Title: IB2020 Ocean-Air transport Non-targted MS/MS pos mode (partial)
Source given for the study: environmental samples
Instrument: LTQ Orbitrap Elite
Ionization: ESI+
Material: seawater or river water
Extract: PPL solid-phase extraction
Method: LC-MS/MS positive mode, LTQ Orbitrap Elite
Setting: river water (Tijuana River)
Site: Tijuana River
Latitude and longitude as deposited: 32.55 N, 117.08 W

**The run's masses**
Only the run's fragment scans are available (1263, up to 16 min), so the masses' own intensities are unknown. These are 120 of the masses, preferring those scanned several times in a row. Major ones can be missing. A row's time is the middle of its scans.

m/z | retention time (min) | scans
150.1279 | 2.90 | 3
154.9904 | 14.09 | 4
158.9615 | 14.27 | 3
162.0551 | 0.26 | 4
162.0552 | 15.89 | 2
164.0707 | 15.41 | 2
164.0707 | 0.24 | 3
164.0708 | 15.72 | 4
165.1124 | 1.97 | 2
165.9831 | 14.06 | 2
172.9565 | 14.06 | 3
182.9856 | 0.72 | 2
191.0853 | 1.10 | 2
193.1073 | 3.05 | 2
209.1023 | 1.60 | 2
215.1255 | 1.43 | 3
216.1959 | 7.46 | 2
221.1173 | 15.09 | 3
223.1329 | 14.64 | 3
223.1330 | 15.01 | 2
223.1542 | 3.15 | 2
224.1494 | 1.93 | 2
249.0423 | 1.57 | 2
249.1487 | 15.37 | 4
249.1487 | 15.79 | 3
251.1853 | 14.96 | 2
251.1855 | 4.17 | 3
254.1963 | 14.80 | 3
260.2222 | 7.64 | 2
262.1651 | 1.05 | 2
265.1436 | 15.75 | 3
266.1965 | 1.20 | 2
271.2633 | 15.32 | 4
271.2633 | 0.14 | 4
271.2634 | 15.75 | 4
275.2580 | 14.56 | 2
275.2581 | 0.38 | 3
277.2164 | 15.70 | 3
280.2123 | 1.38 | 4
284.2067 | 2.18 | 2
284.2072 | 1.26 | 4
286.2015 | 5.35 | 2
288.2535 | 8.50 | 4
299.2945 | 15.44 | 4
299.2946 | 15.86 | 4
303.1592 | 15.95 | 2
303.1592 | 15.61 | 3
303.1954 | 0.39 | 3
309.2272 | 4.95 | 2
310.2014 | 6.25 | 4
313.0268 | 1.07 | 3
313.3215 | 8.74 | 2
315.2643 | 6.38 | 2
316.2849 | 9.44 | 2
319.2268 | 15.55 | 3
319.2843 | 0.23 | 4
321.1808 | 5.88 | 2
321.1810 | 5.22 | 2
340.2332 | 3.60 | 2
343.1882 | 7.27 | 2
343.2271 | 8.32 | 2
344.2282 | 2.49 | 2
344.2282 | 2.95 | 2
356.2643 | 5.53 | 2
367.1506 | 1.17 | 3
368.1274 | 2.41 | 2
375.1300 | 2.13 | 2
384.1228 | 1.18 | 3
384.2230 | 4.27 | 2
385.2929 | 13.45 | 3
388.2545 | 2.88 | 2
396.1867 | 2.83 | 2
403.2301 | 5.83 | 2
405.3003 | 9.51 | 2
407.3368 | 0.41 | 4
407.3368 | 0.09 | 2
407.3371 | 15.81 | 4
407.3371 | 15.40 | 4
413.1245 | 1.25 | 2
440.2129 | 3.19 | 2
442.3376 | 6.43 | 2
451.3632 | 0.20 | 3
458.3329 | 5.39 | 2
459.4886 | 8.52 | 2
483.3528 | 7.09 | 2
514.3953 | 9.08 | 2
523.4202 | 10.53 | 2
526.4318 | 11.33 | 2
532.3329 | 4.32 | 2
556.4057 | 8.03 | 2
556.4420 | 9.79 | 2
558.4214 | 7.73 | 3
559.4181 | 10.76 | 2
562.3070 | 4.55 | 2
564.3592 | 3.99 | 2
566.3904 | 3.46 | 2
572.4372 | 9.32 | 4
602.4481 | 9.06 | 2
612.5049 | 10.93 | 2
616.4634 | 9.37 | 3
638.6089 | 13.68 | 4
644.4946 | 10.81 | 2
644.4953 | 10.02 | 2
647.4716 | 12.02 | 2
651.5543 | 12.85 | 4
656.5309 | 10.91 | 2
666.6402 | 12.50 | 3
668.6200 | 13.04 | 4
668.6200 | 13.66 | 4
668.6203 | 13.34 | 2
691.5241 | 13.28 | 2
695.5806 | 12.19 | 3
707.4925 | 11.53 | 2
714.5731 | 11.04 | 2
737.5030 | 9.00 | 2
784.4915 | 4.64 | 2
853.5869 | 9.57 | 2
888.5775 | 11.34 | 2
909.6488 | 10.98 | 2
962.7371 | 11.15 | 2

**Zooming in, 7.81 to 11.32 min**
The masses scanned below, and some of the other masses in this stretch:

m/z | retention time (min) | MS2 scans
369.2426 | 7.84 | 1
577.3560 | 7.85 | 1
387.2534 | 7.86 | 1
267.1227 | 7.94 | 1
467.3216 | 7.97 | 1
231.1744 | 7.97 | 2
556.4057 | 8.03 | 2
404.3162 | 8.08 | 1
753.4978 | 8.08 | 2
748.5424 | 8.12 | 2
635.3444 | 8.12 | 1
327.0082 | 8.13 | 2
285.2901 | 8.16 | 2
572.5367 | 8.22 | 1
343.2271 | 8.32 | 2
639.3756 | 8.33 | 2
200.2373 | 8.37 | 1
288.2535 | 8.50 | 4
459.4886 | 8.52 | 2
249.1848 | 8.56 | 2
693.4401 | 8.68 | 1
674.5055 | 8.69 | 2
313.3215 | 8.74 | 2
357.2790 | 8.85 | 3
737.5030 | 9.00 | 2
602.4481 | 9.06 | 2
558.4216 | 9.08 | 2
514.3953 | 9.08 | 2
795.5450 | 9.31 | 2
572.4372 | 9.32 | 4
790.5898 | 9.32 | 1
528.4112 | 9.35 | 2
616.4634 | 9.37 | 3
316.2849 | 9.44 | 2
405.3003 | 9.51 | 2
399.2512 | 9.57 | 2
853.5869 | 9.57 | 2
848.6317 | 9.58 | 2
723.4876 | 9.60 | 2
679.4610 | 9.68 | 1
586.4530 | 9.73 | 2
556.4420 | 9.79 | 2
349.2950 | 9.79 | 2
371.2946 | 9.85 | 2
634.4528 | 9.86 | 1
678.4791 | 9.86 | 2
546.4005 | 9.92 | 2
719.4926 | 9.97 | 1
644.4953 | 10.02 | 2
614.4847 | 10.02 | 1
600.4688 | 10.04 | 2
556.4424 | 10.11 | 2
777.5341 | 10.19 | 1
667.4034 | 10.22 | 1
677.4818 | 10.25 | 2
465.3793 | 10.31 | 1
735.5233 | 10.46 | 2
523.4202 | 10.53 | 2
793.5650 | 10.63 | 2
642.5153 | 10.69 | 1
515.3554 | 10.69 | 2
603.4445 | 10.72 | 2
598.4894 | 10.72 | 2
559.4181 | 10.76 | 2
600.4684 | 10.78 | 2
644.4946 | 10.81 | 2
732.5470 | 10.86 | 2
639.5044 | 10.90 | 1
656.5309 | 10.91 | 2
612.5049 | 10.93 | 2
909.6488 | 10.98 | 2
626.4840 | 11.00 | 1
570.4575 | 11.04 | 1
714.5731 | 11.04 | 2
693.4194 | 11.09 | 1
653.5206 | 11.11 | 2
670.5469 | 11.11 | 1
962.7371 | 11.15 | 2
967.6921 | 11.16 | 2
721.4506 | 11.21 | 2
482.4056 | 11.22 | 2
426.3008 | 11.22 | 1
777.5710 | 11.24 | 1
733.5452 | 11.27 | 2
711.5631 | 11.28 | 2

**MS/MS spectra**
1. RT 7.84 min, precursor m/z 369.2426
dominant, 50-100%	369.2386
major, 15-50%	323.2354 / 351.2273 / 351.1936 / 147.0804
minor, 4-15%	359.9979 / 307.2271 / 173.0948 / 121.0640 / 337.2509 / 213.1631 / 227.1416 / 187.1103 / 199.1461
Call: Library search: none. No confident formula. Losses from the precursor: CH2O2 to 323.2354. Small ions: 173.0948 C12H13O+, 121.0640 C8H9O+.

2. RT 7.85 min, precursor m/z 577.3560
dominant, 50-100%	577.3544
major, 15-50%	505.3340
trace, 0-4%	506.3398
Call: Tentatively CCCCCCCCOCCOCCOCCOCCOCCOCCOCCOCCOCCC(=O)O (C27H54O11, [M+Na]+).
Ranked candidates for C27H54O11 [M+Na]+:
  51% CCCCCCCCOCCOCCOCCOCCOCCOCCOCCOCCOCCC(=O)O
  49% none of these

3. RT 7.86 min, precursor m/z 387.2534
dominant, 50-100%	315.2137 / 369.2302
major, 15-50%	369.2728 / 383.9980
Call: Ion formula C24H35O4+; adduct and structure open. This scan alone may not settle the call.

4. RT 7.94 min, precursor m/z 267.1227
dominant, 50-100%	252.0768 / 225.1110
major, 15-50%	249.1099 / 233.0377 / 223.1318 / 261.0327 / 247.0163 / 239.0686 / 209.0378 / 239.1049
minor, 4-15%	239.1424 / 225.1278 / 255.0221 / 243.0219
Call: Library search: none. No confident formula. Losses from the precursor: H2O to 249.1099, C2H2O to 225.1110, CO2 to 223.1318.

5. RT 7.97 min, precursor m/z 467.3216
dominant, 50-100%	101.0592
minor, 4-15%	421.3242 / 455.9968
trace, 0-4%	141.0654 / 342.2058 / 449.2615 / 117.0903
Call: Ion formula probably C23H47O9+. This ion alone may not settle the call.
Peak formulas, by exact mass:
  101.0592 C5H9O2+

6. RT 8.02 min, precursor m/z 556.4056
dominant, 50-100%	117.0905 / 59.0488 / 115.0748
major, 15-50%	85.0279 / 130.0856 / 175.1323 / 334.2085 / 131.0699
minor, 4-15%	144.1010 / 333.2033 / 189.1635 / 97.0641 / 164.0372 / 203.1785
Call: Ion formula C27H58NO10+; adduct and structure open. This scan alone may not settle the call.
Peak formulas, by exact mass:
  59.0488 C3H7O+
  85.0279 C4H5O2+
  97.0641 C6H9O+
  115.0748 C6H11O2+
  117.0905 C6H13O2+
  131.0699 C6H11O3+
  175.1323 C9H19O3+
  189.1635 C14H21+
  203.1785 C15H23+

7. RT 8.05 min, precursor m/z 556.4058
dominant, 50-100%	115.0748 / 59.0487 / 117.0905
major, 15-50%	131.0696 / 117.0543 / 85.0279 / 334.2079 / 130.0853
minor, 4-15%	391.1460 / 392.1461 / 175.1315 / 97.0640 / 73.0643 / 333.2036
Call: Likely formula C27H54O10 ([M+NH4]+, ion C27H58NO10+). This scan alone may not settle the call.
Peak formulas, by exact mass:
  59.0487 C3H7O+
  73.0643 C4H9O+
  85.0279 C4H5O2+
  97.0640 C6H9O+
  115.0748 C6H11O2+
  117.0543 C5H9O3+
  117.0905 C6H13O2+
  131.0696 C6H11O3+
  175.1315 C9H19O3+

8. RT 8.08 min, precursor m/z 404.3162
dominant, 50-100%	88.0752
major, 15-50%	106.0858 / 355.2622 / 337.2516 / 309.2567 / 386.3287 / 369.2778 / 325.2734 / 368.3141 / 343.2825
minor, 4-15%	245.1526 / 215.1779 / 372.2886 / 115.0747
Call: Ion formula probably C25H42NO3+.
Peak formulas, by exact mass:
  115.0747 C6H11O2+
  215.1779 C16H23+
  245.1526 C16H21O2+
  309.2567 C23H33+
  337.2516 C24H33O+
  355.2622 C24H35O2+
  369.2778 C25H37O2+ (loss of H2O + NH3)
  372.2886 C24H38NO2+ (loss of CH4O)

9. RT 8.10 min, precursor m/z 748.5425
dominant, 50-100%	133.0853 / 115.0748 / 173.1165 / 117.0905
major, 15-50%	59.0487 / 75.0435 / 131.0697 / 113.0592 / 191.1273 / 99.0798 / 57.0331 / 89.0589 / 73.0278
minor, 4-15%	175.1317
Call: Likely formula C36H74O14 ([M+NH4]+, ion C36H78NO14+).
Ranked candidates for C36H74O14 [M+NH4]+:
  4% CC(O)COC(C)COC(C)COC(C)COC(C)COC(C)COC(C)COC(C)COC(C)COC(C)COC(C)COCC(O)CO (in silico)
  3% OCCCOCCCOCCCOCCCOCC(COCCCOCCCOCCCOCCCO)OCCCOCCCOCCCO
  3% CC(O)COC(C)COC(C)COC(C)COC(C)COC(C)COC(C)COC(C)COC(C)COC(C)COC(C)COC(CO)CO (in silico)
  90% none of these
Peak formulas, by exact mass:
  57.0331 C3H5O+
  59.0487 C3H7O+
  73.0278 C3H5O2+
  75.0435 C3H7O2+
  89.0589 C4H9O2+
  99.0798 C6H11O+
  113.0592 C6H9O2+
  115.0748 C6H11O2+
  117.0905 C6H13O2+
  131.0697 C6H11O3+
  133.0853 C6H13O3+
  173.1165 C9H17O3+
  175.1317 C9H19O3+
  191.1273 C9H19O4+

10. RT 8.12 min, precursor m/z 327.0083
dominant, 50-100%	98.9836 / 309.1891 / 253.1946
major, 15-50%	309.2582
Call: Ion formula probably C9H19Cl3O4P+.

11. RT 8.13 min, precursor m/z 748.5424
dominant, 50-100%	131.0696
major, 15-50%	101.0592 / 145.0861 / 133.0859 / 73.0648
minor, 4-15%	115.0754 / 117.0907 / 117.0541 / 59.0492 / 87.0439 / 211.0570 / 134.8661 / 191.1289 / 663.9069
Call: Likely formula C36H74O14 ([M+NH4]+, ion C36H78NO14+). This scan alone may not settle the call.
Peak formulas, by exact mass:
  59.0492 C3H7O+
  73.0648 C4H9O+
  87.0439 C4H7O2+
  101.0592 C5H9O2+
  115.0754 C6H11O2+
  117.0541 C5H9O3+
  117.0907 C6H13O2+
  131.0696 C6H11O3+
  133.0859 C6H13O3+
  145.0861 C7H13O3+

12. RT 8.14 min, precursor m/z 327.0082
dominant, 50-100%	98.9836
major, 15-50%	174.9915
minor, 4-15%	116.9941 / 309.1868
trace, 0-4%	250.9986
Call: Ion formula probably C9H19Cl3O4P+.

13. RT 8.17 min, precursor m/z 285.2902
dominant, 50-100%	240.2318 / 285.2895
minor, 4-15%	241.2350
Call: Likely formula C17H36N2O ([M+H]+, ion C17H37N2O+).
Ranked candidates for C17H36N2O [M+H]+:
  28% N-[3-(Dimethylamino)propyl]dodecanamide, CCCCCCCCCCCC(=O)NCCCN(C)C
  6% N-[2-(dimethylamino)ethyl]tridecanamide, CCCCCCCCCCCCC(=O)NCCN(C)C
  4% N-[3-(ethylamino)propyl]dodecanamide, CCCCCCCCCCCC(=O)NCCCNCC
  62% none of these
Peak formulas, by exact mass:
  240.2318 C15H30NO+ (loss of C2H7N)
  285.2895 precursor

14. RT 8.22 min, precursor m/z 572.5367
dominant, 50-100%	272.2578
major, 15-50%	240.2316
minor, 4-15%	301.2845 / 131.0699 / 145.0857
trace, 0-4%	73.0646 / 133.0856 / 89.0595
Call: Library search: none. Ranked ion formulas (unconfirmed): C33H70N3O4+ 0.08. Small ions: 145.0857 C7H13O3+, 131.0699 C6H11O3+.

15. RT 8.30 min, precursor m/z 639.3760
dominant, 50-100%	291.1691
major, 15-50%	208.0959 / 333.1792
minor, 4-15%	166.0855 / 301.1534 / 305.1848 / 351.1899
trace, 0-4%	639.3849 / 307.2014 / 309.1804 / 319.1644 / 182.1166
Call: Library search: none. Ranked ion formulas (unconfirmed): C35H51N4O7+ 0.12. Small ions: 166.0855 C9H12NO2+.

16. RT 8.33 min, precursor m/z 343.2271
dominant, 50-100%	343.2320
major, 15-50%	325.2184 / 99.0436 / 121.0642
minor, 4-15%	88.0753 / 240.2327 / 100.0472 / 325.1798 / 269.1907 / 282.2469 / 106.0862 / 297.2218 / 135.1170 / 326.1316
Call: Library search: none. No confident formula. Small ions: 121.0642 C8H9O+, 106.0862 C4H12NO2+, 99.0436 C5H7O2+, 88.0753 C4H10NO+.

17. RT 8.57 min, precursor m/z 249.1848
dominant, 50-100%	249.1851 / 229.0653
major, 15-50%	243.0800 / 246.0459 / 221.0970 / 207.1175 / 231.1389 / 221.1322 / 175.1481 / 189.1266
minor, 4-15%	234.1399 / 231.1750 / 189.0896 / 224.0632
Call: Ion formula C16H25O2+; adduct and structure open. This scan alone may not settle the call.

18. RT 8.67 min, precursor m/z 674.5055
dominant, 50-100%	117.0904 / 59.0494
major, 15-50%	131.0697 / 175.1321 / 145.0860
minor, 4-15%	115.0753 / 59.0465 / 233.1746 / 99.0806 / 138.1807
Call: Likely PPG (11), CC(O)COC(C)COC(C)COC(C)COC(C)COC(C)COC(C)COC(C)COC(C)COC(C)COC(C)CO (C33H68O12, [M+NH4]+).
Ranked candidates for C33H68O12 [M+NH4]+:
  87% PPG (11), CC(O)COC(C)COC(C)COC(C)COC(C)COC(C)COC(C)COC(C)COC(C)COC(C)COC(C)CO
  13% none of these
Peak formulas, by exact mass:
  59.0494 C3H7O+
  99.0806 C6H11O+
  115.0753 C6H11O2+
  117.0904 C6H13O2+
  131.0697 C6H11O3+
  145.0860 C7H13O3+
  175.1321 C9H19O3+
  233.1746 C12H25O4+

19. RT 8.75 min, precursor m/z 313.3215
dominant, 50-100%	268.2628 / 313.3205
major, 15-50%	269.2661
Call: Likely N-[3-(dimethylamino)propyl]tetradecanamide, CCCCCCCCCCCCCC(=O)NCCCN(C)C or a close isomer (C19H40N2O, [M+H]+).
Peak formulas, by exact mass:
  268.2628 C17H34NO+ (loss of C2H7N)
  313.3205 precursor

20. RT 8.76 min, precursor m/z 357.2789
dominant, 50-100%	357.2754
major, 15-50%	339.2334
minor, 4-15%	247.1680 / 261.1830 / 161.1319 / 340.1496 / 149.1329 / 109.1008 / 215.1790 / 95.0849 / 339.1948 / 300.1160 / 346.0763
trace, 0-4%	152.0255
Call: Ion formula C24H37O2+; adduct and structure open. This scan alone may not settle the call.

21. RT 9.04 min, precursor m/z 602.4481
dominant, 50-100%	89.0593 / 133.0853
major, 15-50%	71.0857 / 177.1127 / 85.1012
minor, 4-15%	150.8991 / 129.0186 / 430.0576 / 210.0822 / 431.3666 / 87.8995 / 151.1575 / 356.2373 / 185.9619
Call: Likely formula C29H60O11 ([M+NH4]+, ion C29H64NO11+). This scan alone may not settle the call.
Peak formulas, by exact mass:
  71.0857 C5H11+
  85.1012 C6H13+
  89.0593 C4H9O2+
  129.0186 C5H5O4+
  133.0853 C6H13O3+

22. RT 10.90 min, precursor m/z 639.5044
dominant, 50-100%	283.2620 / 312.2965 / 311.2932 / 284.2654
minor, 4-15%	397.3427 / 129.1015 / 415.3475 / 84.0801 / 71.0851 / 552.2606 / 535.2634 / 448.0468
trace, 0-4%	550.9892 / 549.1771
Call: Ion formula probably C34H71O10+. This ion alone may not settle the call.

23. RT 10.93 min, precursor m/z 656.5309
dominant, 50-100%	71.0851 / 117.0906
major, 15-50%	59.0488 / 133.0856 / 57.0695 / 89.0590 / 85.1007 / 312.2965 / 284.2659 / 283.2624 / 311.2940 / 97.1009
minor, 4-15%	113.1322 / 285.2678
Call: Likely formula C34H70O10 ([M+NH4]+, ion C34H74NO10+). Class: Organooxygen compounds.
Peak formulas, by exact mass:
  57.0695 C4H9+
  59.0488 C3H7O+
  71.0851 C5H11+
  85.1007 C6H13+
  97.1009 C7H13+
  113.1322 C8H17+
  117.0906 C6H13O2+
  283.2624 C18H35O2+
  311.2940 C20H39O2+

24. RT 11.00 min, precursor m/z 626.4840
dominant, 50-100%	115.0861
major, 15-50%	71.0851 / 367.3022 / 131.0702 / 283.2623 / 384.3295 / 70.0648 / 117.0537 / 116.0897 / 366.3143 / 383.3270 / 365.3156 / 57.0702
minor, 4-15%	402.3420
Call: Ion formula C32H68NO10+; adduct and structure open.

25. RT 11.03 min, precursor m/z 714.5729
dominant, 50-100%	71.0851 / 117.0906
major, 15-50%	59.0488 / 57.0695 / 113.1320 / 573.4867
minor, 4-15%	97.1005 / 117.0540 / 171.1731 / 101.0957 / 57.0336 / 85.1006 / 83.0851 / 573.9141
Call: Likely formula C37H76O11 ([M+NH4]+, ion C37H80NO11+).
Peak formulas, by exact mass:
  57.0336 C3H5O+
  57.0695 C4H9+
  59.0488 C3H7O+
  71.0851 C5H11+
  83.0851 C6H11+
  85.1006 C6H13+
  97.1005 C7H13+
  101.0957 C6H13O+
  113.1320 C8H17+
  117.0540 C5H9O3+
  117.0906 C6H13O2+
  171.1731 C11H23O+

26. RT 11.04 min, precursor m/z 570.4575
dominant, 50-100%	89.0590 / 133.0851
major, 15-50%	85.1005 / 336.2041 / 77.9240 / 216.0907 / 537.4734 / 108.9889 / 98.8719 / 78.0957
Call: Ion formula probably C29H64NO9+.
Peak formulas, by exact mass:
  85.1005 C6H13+
  89.0590 C4H9O2+
  133.0851 C6H13O3+

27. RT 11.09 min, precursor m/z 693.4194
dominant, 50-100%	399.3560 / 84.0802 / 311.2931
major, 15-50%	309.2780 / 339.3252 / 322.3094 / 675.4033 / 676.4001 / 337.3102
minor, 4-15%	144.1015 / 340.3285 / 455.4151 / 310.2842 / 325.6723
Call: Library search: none. No confident formula. Small ions: 144.1015 C7H14NO2+, 84.0802 C5H10N+.

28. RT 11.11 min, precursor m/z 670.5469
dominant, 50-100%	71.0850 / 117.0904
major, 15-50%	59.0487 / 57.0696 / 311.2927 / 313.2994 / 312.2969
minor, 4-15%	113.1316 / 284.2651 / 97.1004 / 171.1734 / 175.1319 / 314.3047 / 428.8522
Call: Likely formula C35H72O10 ([M+NH4]+, ion C35H76NO10+).
Ranked candidates for C35H72O10 [M+NH4]+:
  13% CCCCCCCCOCC(C)OCC(C)OCC(C)OCC(C)OCC(C)OCC(C)OCC(C)OCC(C)OCC(C)O (in silico)
  87% none of these
Peak formulas, by exact mass:
  57.0696 C4H9+
  59.0487 C3H7O+
  71.0850 C5H11+
  97.1004 C7H13+
  113.1316 C8H17+
  117.0904 C6H13O2+
  171.1734 C11H23O+
  175.1319 C9H19O3+
  311.2927 C20H39O2+
  314.3047 C19H40NO2+

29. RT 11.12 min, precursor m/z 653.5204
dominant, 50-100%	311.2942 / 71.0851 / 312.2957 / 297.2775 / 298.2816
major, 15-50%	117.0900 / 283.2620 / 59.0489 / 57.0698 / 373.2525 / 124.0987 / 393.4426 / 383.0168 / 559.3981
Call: Comes out with scan 28, and the two masses fit one molecule, C35H72O10, as [M+NH4]+ there and [M+H]+ here. The ion is then C35H73O10+.

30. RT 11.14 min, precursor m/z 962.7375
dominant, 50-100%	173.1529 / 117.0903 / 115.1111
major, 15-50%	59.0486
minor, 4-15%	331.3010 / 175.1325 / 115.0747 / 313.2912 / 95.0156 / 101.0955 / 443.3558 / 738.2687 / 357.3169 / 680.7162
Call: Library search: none. No confident formula. Small ions: 173.1529 C10H21O2+, 117.0903 C6H13O2+, 115.1111 C7H15O+, 115.0747 C6H11O2+, 101.0955 C6H13O+, 59.0486 C3H7O+.

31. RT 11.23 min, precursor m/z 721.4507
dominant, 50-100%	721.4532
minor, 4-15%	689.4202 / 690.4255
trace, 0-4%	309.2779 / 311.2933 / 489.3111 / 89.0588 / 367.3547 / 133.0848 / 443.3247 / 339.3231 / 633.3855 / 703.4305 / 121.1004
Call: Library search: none. No confident formula. Losses from the precursor: CH4O to 689.4202. Small ions: 121.1004 C9H13+, 89.0588 C4H9O2+.

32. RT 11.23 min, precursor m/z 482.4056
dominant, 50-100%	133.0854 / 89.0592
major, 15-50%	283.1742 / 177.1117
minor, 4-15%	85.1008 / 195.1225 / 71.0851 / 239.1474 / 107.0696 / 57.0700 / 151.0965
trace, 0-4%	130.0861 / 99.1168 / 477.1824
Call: Likely formula C25H52O7 ([M+NH4]+, ion C25H56NO7+).
Ranked candidates for C25H52O7 [M+NH4]+:
  27% CCCCCCCCCCCCCOCCOCCOCCOCCOCCOCCO
  8% CCCCCCCCCCCC(C)OCCOCCOCCOCCOCCOCCO (in silico)
  65% none of these
Peak formulas, by exact mass:
  57.0700 C4H9+
  71.0851 C5H11+
  85.1008 C6H13+
  107.0696 C4H11O3+
  151.0965 C6H15O4+
  195.1225 C8H19O5+
  239.1474 C10H23O6+
  283.1742 C12H27O7+

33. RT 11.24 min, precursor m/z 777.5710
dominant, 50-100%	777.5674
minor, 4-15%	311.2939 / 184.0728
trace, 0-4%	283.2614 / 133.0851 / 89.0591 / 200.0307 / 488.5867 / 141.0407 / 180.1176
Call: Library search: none. No confident formula. Small ions: 133.0851 C6H13O3+, 89.0591 C4H9O2+.

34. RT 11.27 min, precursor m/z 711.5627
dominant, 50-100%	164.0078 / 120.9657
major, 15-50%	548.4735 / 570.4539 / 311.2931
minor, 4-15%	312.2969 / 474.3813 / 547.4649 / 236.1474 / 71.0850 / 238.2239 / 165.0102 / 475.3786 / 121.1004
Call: Ion formula probably C38H79O11+. This ion alone may not settle the call. Much of the strong signal is not assigned to this ion.

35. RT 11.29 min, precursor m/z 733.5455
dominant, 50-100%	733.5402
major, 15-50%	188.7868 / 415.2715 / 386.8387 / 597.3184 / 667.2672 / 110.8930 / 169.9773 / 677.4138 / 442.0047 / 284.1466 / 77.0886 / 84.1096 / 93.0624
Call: Ion formula probably C38H78NaO11+. This ion alone may not settle the call. Much of the strong signal is not assigned to this ion.

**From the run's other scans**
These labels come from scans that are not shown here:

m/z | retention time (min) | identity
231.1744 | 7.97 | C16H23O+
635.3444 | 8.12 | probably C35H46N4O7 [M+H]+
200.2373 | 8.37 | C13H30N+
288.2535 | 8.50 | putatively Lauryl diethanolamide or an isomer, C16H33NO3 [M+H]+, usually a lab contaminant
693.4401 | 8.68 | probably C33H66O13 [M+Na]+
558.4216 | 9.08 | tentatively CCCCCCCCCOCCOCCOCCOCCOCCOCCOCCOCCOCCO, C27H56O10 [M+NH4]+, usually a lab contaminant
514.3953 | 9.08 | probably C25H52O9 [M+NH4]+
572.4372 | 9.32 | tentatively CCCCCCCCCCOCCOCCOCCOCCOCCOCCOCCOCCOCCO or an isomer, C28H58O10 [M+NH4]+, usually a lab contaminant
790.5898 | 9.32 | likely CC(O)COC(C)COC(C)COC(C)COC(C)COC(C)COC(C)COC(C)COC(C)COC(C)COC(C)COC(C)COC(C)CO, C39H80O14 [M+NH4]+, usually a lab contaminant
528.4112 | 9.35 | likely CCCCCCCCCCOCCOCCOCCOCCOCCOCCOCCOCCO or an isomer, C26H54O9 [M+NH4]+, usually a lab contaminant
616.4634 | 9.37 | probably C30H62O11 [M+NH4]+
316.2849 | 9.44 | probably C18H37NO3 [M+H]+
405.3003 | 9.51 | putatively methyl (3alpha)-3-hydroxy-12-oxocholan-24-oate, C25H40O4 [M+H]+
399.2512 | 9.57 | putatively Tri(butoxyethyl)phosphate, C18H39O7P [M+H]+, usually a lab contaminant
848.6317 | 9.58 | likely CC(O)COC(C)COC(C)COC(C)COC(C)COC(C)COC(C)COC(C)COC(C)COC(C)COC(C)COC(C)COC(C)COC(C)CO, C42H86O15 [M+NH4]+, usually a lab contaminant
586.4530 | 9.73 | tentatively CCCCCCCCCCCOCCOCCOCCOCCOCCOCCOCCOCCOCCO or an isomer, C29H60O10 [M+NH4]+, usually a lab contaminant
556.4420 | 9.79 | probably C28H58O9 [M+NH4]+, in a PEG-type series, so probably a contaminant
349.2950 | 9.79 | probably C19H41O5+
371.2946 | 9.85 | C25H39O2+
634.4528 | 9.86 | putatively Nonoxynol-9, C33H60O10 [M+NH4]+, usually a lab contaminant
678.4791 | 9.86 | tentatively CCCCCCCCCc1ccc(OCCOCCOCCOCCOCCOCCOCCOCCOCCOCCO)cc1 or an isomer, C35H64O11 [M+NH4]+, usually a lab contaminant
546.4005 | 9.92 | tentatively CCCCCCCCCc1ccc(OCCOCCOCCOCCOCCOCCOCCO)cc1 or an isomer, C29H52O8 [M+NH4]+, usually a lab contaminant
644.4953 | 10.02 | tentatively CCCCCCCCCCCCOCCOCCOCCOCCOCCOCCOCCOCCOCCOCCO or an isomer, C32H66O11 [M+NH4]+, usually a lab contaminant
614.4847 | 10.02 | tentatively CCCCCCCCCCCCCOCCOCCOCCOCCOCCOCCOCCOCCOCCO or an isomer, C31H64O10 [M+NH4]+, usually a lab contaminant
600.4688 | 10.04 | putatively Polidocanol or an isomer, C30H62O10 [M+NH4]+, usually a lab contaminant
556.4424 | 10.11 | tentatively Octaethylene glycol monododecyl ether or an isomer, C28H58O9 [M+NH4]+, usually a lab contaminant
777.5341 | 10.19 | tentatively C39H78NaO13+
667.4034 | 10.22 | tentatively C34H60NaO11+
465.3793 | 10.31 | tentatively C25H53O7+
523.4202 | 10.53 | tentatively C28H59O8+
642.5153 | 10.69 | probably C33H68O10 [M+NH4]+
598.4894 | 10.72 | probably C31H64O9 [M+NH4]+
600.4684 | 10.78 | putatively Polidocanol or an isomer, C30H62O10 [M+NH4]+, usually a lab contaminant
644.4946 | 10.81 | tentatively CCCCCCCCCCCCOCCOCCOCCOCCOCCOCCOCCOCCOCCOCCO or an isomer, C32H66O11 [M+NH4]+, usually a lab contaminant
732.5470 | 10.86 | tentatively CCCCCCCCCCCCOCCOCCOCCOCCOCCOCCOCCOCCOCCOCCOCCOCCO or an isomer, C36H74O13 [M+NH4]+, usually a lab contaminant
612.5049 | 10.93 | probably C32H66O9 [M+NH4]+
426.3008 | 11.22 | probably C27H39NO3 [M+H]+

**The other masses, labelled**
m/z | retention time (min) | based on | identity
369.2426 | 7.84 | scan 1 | unknown
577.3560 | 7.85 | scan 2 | tentatively CCCCCCCCOCCOCCOCCOCCOCCOCCOCCOCCOCCC(=O)O, C27H54O11 [M+Na]+, usually a lab contaminant
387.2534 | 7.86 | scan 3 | probably C24H35O4+
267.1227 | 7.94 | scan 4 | unknown
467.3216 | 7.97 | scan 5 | tentatively C23H47O9+
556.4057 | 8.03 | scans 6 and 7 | probably C27H54O10 [M+NH4]+
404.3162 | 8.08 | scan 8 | tentatively C25H42NO3+
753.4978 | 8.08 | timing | probably [M+Na]+ of the molecule that gives 748.5424 (C36H74O14)
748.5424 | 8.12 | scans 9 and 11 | probably C36H74O14 [M+NH4]+
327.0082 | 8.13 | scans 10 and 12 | tentatively C9H19Cl3O4P+
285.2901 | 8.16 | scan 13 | probably C17H36N2O [M+H]+
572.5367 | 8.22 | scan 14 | unknown
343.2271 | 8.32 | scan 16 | unknown
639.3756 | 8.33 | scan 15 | unknown
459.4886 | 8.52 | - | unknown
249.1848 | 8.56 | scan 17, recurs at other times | probably C16H25O2+ (perhaps background, or a peak's tail)
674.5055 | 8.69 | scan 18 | likely PPG (11), C33H68O12 [M+NH4]+, usually a lab contaminant
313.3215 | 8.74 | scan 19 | likely N-[3-(dimethylamino)propyl]tetradecanamide or an isomer, C19H40N2O [M+H]+, usually a lab contaminant
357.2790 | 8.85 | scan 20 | probably C24H37O2+
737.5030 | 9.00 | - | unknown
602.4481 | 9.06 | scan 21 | probably C29H60O11 [M+NH4]+
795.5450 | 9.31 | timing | probably [M+Na]+ of the molecule that gives 790.5898 (C39H80O14), usually a lab contaminant
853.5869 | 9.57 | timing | probably [M+Na]+ of the molecule that gives 848.6317 (C42H86O15), usually a lab contaminant
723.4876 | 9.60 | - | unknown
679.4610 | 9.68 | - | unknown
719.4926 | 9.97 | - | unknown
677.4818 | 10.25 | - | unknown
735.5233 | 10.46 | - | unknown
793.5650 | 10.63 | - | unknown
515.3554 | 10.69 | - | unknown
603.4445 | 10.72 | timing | probably [M+Na]+ of the molecule that gives 598.4894 (C31H64O9)
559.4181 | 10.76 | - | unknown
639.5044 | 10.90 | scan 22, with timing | probably [M+H]+ of the molecule that gives 656.5309 (C34H70O10)
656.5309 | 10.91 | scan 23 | probably C34H70O10 [M+NH4]+
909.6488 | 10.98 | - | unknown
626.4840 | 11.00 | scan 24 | probably C32H68NO10+
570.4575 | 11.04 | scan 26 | tentatively C29H64NO9+
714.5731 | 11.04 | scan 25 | probably C37H76O11 [M+NH4]+
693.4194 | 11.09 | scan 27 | unknown
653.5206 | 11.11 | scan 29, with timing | probably [M+H]+ of the molecule that gives 670.5469 (C35H72O10)
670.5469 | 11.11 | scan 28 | probably C35H72O10 [M+NH4]+
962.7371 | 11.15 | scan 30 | unknown
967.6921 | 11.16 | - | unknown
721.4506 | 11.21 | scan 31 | unknown
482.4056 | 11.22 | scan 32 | probably C25H52O7 [M+NH4]+
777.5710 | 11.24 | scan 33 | unknown
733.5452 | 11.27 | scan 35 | tentatively C38H78NaO11+ (the spectrum may be mixed)
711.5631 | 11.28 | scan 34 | tentatively C38H79O11+ (the spectrum may be mixed)

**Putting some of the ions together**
- At 8.12 min, 2 masses probably come from one molecule, C36H74O14: 748.5424 [M+NH4]+ and 753.4978 [M+Na]+.
- At 9.32 min, 2 masses probably come from one molecule, likely CC(O)COC(C)COC(C)COC(C)COC(C)COC(C)COC(C)COC(C)COC(C)COC(C)COC(C)COC(C)COC(C)CO (C39H80O14), usually a lab contaminant: 790.5898 [M+NH4]+ and 795.5450 [M+Na]+.
- At 9.58 min, 2 masses probably come from one molecule, likely CC(O)COC(C)COC(C)COC(C)COC(C)COC(C)COC(C)COC(C)COC(C)COC(C)COC(C)COC(C)COC(C)COC(C)CO (C42H86O15), usually a lab contaminant: 848.6317 [M+NH4]+ and 853.5869 [M+Na]+.
- At 10.72 min, 2 masses probably come from one molecule, C31H64O9: 598.4894 [M+NH4]+ and 603.4445 [M+Na]+.
- At 10.91 min, 2 masses probably come from one molecule, C34H70O10: 656.5309 [M+NH4]+ and 639.5044 [M+H]+.
- At 11.11 min, 2 masses probably come from one molecule, C35H72O10: 670.5469 [M+NH4]+ and 653.5206 [M+H]+.